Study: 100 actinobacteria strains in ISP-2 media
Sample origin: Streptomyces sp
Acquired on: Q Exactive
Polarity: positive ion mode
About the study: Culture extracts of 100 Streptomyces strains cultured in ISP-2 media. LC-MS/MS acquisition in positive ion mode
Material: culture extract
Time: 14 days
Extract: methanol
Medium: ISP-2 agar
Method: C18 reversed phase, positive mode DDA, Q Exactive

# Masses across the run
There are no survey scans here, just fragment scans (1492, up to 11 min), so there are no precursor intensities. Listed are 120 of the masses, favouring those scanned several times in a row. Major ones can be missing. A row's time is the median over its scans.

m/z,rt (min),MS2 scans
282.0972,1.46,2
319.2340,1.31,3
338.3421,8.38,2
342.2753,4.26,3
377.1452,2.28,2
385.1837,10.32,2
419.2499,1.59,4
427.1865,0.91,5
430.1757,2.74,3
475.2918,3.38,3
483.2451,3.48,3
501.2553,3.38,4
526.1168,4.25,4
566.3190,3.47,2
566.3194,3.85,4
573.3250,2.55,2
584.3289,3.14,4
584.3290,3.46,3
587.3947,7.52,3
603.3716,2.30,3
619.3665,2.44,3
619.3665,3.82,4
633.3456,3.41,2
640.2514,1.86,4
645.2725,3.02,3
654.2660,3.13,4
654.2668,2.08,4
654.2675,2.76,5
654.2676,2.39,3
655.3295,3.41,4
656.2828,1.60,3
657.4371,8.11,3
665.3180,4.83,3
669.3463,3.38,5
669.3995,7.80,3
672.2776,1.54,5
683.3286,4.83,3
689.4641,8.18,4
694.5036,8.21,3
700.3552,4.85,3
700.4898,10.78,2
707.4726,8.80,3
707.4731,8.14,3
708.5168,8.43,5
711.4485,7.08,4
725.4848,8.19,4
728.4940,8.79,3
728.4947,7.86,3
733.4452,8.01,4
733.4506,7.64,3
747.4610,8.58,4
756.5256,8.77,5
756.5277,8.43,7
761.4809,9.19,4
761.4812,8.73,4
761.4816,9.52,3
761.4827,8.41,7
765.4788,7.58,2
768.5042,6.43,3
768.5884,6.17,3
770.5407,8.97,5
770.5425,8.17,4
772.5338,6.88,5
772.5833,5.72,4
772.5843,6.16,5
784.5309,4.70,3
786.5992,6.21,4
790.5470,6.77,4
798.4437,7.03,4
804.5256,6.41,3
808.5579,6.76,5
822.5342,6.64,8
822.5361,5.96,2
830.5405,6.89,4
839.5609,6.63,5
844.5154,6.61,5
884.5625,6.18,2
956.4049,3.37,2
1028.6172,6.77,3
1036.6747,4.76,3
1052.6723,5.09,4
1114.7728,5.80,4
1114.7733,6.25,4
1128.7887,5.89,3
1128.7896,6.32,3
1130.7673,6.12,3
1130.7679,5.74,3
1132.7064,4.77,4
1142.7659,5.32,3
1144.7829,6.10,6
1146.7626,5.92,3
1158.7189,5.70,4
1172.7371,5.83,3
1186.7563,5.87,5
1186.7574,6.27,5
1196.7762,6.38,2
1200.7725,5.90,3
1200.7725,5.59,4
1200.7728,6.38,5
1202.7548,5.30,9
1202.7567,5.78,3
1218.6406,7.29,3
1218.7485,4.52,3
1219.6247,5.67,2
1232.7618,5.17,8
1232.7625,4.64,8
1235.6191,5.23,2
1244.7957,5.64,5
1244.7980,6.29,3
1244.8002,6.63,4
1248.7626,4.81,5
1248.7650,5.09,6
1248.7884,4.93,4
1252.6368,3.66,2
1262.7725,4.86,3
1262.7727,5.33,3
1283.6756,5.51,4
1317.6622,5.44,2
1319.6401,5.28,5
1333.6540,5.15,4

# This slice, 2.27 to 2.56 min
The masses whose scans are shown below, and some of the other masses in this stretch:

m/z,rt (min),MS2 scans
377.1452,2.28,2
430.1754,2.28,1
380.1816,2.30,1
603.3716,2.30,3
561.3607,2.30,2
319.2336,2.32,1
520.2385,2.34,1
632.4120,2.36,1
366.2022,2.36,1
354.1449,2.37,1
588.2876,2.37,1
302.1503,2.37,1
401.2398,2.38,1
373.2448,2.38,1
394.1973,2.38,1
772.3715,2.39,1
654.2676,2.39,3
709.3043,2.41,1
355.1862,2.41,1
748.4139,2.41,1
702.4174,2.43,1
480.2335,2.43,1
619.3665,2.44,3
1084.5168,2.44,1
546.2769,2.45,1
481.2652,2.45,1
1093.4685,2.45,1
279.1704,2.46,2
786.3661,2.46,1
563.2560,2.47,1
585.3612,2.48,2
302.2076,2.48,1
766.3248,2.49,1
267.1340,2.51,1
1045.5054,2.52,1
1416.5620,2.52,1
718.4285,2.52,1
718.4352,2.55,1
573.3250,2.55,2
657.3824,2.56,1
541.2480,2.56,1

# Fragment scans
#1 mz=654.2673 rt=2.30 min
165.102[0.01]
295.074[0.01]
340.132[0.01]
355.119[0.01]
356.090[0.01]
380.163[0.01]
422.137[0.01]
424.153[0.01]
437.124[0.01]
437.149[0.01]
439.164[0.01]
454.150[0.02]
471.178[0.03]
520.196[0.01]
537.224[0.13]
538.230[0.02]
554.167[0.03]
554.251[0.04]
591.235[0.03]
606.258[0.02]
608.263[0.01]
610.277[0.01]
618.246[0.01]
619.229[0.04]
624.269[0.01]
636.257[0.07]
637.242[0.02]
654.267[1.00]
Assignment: Neutral losses: H2O to 636.257, H2O + NH3 to 619.229, 2 H2O to 618.246. Small ions: 165.102 C9H13N2O+. Ranked ion formulas (unconfirmed): C34H36N7O7+, score 0.49; C34H44N3O6S2+, score 0.13. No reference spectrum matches.

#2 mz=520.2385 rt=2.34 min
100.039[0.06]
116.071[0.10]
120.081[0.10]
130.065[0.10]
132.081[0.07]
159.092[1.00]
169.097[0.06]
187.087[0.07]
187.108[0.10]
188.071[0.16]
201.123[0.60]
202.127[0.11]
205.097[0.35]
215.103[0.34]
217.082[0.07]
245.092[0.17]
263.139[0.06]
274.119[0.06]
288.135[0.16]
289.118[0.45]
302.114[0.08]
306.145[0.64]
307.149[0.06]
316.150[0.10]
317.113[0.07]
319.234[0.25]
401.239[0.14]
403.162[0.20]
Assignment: Small ions: 169.097 C8H13N2O2+, 159.092 C10H11N2+, 132.081 C9H10N+, 130.065 C9H8N+, 120.081 C8H10N+, 116.071 C5H10NO2+, 100.039 C4H6NO2+. Commonly read as 159.092 (tryptophan immonium), though other structures fit. Formula: undetermined. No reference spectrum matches.

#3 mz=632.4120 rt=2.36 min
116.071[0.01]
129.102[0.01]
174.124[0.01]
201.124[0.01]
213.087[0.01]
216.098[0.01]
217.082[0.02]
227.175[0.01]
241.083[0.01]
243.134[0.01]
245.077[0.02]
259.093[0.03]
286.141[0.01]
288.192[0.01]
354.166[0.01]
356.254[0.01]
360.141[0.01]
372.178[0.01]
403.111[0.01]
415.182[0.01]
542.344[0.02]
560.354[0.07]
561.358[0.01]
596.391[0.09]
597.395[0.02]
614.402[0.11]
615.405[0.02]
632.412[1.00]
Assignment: Neutral losses: H2O to 614.402, 2 H2O to 596.391. Ranked ion formulas (unconfirmed): C31H58N3O10+, score 0.88. Top candidate: [M+H]+ of C31H57N3O10. Under C31H58N3O10+: fragments: 614.402 C31H56N3O9+, 596.391 C31H54N3O8+, 560.354 C27H50N3O9+, 542.344 C27H48N3O8+, 360.141 C14H22N3O8+, 356.254 C18H34N3O4+, 288.192 C13H26N3O4+, 259.093 C10H15N2O6+, 245.077 C9H13N2O6+, 243.134 C11H19N2O4+, 241.083 C10H13N2O5+, 227.175 C12H23N2O2+, 217.082 C8H13N2O5+, 216.098 C8H14N3O4+, 213.087 C9H13N2O4+, 201.124 C9H17N2O3+, 174.124 C7H16N3O2+, 129.102 C6H13N2O+, 116.071 C5H10NO2+. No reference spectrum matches.

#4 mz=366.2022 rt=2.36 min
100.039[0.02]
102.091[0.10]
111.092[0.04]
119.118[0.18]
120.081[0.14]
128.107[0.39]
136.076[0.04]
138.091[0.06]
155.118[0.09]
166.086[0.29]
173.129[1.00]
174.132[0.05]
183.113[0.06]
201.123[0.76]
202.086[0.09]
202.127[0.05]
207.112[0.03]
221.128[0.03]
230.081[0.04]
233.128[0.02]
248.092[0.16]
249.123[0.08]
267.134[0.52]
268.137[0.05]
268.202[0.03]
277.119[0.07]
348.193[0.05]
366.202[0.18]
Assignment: Likely formula C18H27N3O5 ([M+H]+, ion C18H28N3O5+). (p = 0.97). Likely class: Polypeptides.
Annotated peaks:
- 102.091 C5H12NO+
- 119.118 C5H15N2O+
- 120.081 C8H10N+
- 128.107 C7H14NO+
- 138.091 C8H12NO+
- 155.118 C8H15N2O+
- 166.086 C9H12NO2+
- 173.129 C8H17N2O2+
- 183.113 C9H15N2O2+
- 201.123 C9H17N2O3+
- 202.086 C12H12NO2+
- 248.092 C13H14NO4+
- 249.123 C13H17N2O3+
- 267.134 C13H19N2O4+
- 277.119 C14H17N2O4+
- 348.193 C18H26N3O4+
- 366.202 precursor
Candidates for C18H27N3O5 [M+H]+, with the chance of each:
- 0.44 Val-Thr-Phe, CC(C)C(N)C(=O)NC(C(=O)NC(Cc1ccccc1)C(=O)O)C(C)O
- 0.56 not listed

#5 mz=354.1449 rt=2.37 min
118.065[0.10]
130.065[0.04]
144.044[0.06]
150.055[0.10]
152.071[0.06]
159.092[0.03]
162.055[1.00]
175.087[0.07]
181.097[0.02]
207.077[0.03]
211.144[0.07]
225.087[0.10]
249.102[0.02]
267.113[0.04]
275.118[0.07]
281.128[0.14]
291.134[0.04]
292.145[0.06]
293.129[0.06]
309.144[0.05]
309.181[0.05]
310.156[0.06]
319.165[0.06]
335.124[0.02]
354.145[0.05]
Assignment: Ranked ion formulas (unconfirmed): C19H20N3O4+, score 0.75. Top candidate: [M+H]+ of C19H19N3O4. Under C19H20N3O4+: peaks explained: 310.156 C18H20N3O2+, 293.129 C18H17N2O2+, 292.145 C18H18N3O+, 281.128 C17H17N2O2+, 275.118 C18H15N2O+, 225.087 C10H13N2O4+, 175.087 C10H11N2O+, 162.055 C9H8NO2+, 152.071 C8H10NO2+, 150.055 C8H8NO2+, 144.044 C9H6NO+, 118.065 C8H8N+. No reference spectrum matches.

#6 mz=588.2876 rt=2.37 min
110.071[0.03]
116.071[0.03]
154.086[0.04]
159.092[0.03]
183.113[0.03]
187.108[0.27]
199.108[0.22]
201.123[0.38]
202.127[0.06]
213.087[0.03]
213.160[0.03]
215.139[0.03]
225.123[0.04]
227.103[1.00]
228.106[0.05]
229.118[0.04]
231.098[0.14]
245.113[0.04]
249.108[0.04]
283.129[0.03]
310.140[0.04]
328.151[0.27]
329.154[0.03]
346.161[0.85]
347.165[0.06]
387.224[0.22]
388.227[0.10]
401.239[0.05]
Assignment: Tentatively CC(C)CC(N)C(=O)N1CCCC1C(=O)NC(CCC(=O)O)C(=O)NC(C(=O)NC(CCC(=O)O)C(=O)O)C(C)O or a related isomer (C25H41N5O11, [M+H]+). (p = 0.50). Likely class: Polypeptides.
Annotated peaks:
- 187.108 C8H15N2O3+
- 199.108 C9H15N2O3+
- 201.123 C9H17N2O3+
- 225.123 C11H17N2O3+
- 227.103 C10H15N2O4+
- 229.118 C10H17N2O4+
- 231.098 C9H15N2O5+
- 249.108 C9H17N2O6+
- 328.151 C14H22N3O6+
- 346.161 C14H24N3O7+
- 387.224 C17H31N4O6+

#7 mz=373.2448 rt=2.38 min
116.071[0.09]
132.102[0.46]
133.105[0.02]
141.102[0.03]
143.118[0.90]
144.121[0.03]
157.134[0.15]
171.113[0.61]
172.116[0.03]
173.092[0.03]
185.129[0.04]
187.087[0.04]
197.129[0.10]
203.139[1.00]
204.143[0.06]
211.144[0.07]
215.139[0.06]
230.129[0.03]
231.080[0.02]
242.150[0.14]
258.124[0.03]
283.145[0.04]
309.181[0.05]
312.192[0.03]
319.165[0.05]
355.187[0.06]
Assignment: Likely formula C17H32N4O5 ([M+H]+, ion C17H33N4O5+). (p = 0.97).
Annotated peaks:
- 116.071 C5H10NO2+
- 132.102 C6H14NO2+
- 143.118 C7H15N2O+
- 157.134 C8H17N2O+
- 171.113 C8H15N2O2+
- 187.087 C11H11N2O+
- 197.129 C10H17N2O2+
- 203.139 C9H19N2O3+
- 211.144 C11H19N2O2+
- 215.139 C10H19N2O3+
- 242.150 C11H20N3O3+
- 309.181 C16H25N2O4+

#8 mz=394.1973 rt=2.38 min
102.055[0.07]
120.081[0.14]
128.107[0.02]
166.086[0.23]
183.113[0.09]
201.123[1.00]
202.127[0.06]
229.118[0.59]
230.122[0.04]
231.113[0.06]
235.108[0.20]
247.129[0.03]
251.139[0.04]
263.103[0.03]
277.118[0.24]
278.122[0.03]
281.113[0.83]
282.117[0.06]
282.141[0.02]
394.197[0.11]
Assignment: [M+H]+ of C19H27N3O6; probably Glu-Val-Phe, CC(C)C(NC(=O)C(N)CCC(=O)O)C(=O)NC(Cc1ccccc1)C(=O)O or a near isomer. (p = 0.83).
Annotated peaks:
- 102.055 C4H8NO2+
- 120.081 C8H10N+
- 166.086 C9H12NO2+
- 183.113 C9H15N2O2+
- 201.123 C9H17N2O3+
- 229.118 C10H17N2O4+
- 231.113 C13H15N2O2+
- 235.108 C12H15N2O3+
- 251.139 C13H19N2O3+
- 277.118 C14H17N2O4+
- 281.113 C13H17N2O5+
- 394.197 precursor

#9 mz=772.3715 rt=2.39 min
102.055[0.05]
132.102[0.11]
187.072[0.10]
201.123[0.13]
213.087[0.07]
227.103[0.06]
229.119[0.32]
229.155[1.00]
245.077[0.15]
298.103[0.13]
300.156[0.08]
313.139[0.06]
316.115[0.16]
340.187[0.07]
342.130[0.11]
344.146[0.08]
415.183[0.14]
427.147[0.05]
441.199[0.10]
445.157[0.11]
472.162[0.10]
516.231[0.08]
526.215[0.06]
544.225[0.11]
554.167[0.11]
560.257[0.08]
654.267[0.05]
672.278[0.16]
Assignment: Small ions: 132.102 C6H14NO2+, 102.055 C4H8NO2+. Formula: undetermined. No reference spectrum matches.

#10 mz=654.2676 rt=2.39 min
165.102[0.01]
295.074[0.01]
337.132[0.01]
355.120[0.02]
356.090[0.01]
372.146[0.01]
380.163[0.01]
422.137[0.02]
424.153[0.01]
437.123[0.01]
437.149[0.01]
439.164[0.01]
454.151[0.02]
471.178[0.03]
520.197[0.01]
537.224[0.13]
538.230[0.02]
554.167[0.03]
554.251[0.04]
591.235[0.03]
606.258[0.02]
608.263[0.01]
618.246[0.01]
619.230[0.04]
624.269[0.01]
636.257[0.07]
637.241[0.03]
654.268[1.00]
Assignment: Neutral losses: NH3 to 637.241, H2O to 636.257, H2O + NH3 to 619.230, CH2O2 to 608.263. Small ions: 165.102 C9H13N2O+. Ranked ion formulas (unconfirmed): C34H36N7O7+, score 0.49; C33H40N3O11+, score 0.34. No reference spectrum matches.

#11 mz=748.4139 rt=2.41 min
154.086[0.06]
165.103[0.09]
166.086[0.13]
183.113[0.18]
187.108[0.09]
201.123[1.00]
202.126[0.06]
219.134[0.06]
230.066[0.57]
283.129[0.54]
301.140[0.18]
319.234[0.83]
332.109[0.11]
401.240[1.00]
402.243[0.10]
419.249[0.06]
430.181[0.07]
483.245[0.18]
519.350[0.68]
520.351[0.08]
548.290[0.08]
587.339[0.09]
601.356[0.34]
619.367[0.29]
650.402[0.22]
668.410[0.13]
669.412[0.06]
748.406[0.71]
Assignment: Small ions: 165.103 C9H13N2O+, 154.086 C8H12NO2+. Formula: undetermined. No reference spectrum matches.

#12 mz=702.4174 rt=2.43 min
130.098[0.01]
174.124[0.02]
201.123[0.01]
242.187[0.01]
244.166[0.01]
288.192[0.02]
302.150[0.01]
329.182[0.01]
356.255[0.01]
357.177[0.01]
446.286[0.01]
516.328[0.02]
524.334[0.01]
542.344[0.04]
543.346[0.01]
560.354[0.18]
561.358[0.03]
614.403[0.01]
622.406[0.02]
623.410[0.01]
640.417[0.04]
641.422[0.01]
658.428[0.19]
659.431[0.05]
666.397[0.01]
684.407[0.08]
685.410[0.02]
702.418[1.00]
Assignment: Neutral losses: H2O to 684.407, CO2 to 658.428. Small ions: 174.124 C7H16N3O2+, 130.098 C5H12N3O+. Ranked ion formulas (unconfirmed): C34H60N3O12+, score 0.41. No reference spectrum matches.

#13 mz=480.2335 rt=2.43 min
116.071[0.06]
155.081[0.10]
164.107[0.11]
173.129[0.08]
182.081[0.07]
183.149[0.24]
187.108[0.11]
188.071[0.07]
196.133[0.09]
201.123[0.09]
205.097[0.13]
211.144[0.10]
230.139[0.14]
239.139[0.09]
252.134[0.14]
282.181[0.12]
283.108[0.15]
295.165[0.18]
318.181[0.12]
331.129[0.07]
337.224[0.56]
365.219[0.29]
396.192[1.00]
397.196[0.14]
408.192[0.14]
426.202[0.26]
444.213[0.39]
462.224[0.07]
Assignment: Neutral losses: 2 H2O to 444.213, 3 H2O to 426.202, C6H10O5 to 318.181. Small ions: 173.129 C8H17N2O2+, 164.107 C10H14NO+, 155.081 C7H11N2O2+, 116.071 C5H10NO2+. Formula: undetermined. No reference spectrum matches.

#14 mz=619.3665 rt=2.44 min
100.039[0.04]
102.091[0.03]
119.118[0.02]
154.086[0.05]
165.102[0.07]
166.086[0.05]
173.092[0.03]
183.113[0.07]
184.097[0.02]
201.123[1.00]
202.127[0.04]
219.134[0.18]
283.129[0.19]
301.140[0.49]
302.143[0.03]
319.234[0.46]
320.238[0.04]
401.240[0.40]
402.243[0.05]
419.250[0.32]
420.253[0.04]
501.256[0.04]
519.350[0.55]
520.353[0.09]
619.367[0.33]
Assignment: Ion formula C27H51N6O10+; adduct and structure open. (p = 1.00).
Annotated peaks:
- 154.086 C8H12NO2+
- 165.102 C9H13N2O+
- 166.086 C9H12NO2+
- 183.113 C9H15N2O2+
- 201.123 C9H17N2O3+
- 219.134 C9H19N2O4+
- 283.129 C13H19N2O5+
- 301.140 C13H21N2O6+
- 319.234 C14H31N4O4+
- 401.240 C18H33N4O6+
- 419.250 C18H35N4O7+
- 501.256 C22H37N4O9+
- 519.350 C23H47N6O7+
- 619.367 precursor

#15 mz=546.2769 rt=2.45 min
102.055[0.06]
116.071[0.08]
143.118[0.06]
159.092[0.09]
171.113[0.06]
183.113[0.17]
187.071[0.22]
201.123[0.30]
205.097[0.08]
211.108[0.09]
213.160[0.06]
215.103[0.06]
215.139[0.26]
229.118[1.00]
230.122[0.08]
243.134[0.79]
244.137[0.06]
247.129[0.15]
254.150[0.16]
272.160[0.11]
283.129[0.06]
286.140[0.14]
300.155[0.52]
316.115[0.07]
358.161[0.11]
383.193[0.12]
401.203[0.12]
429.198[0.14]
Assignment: Likely formula C23H39N5O10 ([M+H]+, ion C23H40N5O10+). (p = 0.87).
Annotated peaks:
- 102.055 C4H8NO2+
- 116.071 C5H10NO2+
- 143.118 C7H15N2O+
- 159.092 C10H11N2+
- 171.113 C8H15N2O2+
- 183.113 C9H15N2O2+
- 187.071 C7H11N2O4+
- 201.123 C9H17N2O3+
- 205.097 C11H13N2O2+
- 211.108 C10H15N2O3+
- 213.160 C11H21N2O2+
- 215.103 C9H15N2O4+
- 215.139 C10H19N2O3+
- 229.118 C10H17N2O4+
- 243.134 C11H19N2O4+
- 247.129 C10H19N2O5+
- 254.150 C12H20N3O3+
- 272.160 C12H22N3O4+
- 283.129 C13H19N2O5+
- 286.140 C12H20N3O5+
- 300.155 C13H22N3O5+
- 316.115 C12H18N3O7+
- 358.161 C15H24N3O7+
- 383.193 C17H27N4O6+
- 401.203 C17H29N4O7+
- 429.198 C18H29N4O8+
Candidates for C23H39N5O10 [M+H]+, with the chance of each:
- 0.04 O=C(O)CN(CCCN(CC(=O)O)CC(=O)N1CCOCC1)CCN(CC(=O)O)CC(=O)N1CCOCC1 (in silico)
- 0.03 COC(=O)CN(CCN(CCN(CC(=O)O)CC(=O)N1CCOCC1)CC(=O)O)CC(=O)N1CCOCC1 (in silico)
- 0.03 CC(C)CC(NC(=O)C(CC(=O)O)NC(=O)C(C)N)C(=O)NC(CCC(=O)O)C(=O)NC(C(=O)O)C(C)C (in silico)
- 0.90 not listed

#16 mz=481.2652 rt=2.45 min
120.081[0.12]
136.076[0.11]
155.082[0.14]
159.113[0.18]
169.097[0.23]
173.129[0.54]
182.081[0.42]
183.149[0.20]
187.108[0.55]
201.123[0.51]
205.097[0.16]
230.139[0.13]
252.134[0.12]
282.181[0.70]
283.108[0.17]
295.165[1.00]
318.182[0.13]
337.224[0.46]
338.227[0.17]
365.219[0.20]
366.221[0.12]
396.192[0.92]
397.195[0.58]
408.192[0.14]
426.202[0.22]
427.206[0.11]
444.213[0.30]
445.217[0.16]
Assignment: Small ions: 173.129 C8H17N2O2+, 169.097 C8H13N2O2+, 159.113 C7H15N2O2+, 155.082 C7H11N2O2+, 136.076 C8H10NO+, 120.081 C8H10N+. Formula: undetermined. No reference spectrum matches.

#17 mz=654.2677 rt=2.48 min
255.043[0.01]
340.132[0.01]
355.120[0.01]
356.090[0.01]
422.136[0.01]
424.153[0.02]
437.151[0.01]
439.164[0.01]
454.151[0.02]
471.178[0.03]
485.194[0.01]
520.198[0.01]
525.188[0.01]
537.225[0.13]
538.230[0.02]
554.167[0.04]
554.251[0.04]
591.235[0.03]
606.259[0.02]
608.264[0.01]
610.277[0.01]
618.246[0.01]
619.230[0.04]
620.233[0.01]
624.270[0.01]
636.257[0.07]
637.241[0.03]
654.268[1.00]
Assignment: Neutral losses: NH3 to 637.241, H2O to 636.257, H2O + NH3 to 619.230, 2 H2O to 618.246. Ranked ion formulas (unconfirmed): C33H40N3O11+, score 0.39. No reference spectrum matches.

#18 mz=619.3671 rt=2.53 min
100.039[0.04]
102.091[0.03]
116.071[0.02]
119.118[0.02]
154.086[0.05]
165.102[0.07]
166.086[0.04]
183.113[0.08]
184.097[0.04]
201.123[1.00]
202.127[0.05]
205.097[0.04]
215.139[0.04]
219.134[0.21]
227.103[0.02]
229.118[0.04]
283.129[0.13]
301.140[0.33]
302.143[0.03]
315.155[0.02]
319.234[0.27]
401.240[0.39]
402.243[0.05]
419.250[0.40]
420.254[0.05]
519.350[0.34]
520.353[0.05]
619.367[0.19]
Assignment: Likely formula C27H50N6O10 ([M+H]+, ion C27H51N6O10+). (p = 0.92).
Annotated peaks:
- 100.039 C4H6NO2+
- 154.086 C8H12NO2+
- 165.102 C9H13N2O+
- 166.086 C9H12NO2+
- 183.113 C9H15N2O2+
- 184.097 C9H14NO3+
- 201.123 C9H17N2O3+
- 205.097 C11H13N2O2+
- 219.134 C9H19N2O4+
- 283.129 C13H19N2O5+
- 301.140 C13H21N2O6+
- 319.234 C14H31N4O4+
- 401.240 C18H33N4O6+
- 419.250 C18H35N4O7+
- 519.350 C23H47N6O7+
- 619.367 precursor

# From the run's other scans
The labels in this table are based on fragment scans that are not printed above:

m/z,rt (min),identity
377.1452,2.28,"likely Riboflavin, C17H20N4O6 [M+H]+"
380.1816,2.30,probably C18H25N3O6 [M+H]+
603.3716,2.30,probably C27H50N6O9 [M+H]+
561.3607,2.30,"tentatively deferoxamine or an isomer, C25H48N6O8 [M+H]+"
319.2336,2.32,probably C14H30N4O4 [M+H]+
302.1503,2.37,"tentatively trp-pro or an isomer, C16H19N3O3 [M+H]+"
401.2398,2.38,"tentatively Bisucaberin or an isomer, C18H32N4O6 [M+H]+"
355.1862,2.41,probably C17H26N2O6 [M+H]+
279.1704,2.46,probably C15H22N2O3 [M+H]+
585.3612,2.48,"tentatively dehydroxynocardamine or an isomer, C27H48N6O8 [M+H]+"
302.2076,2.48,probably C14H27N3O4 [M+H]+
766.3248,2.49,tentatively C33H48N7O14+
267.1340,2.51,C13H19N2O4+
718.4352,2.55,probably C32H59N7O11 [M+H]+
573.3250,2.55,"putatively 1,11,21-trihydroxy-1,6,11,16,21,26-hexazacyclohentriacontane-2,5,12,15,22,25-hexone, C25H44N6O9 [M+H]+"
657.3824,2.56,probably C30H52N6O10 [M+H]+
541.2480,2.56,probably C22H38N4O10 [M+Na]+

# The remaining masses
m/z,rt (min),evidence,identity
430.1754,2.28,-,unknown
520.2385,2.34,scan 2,unknown
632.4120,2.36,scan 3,unknown
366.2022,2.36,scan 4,probably C18H27N3O5 [M+H]+
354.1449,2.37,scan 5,unknown
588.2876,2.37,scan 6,"tentatively CC(C)CC(N)C(=O)N1CCCC1C(=O)NC(CCC(=O)O)C(=O)NC(C(=O)NC(CCC(=O)O)C(=O)O)C(C)O or an isomer, C25H41N5O11 [M+H]+"
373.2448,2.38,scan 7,probably C17H32N4O5 [M+H]+
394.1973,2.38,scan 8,"likely Glu-Val-Phe or an isomer, C19H27N3O6 [M+H]+"
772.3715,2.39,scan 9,unknown
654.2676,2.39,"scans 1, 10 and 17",unknown
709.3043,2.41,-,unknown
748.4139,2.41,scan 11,unknown
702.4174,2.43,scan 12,unknown
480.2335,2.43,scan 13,unknown
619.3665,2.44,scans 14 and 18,probably C27H50N6O10 [M+H]+
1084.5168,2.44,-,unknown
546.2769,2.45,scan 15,probably C23H39N5O10 [M+H]+
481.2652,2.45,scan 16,unknown
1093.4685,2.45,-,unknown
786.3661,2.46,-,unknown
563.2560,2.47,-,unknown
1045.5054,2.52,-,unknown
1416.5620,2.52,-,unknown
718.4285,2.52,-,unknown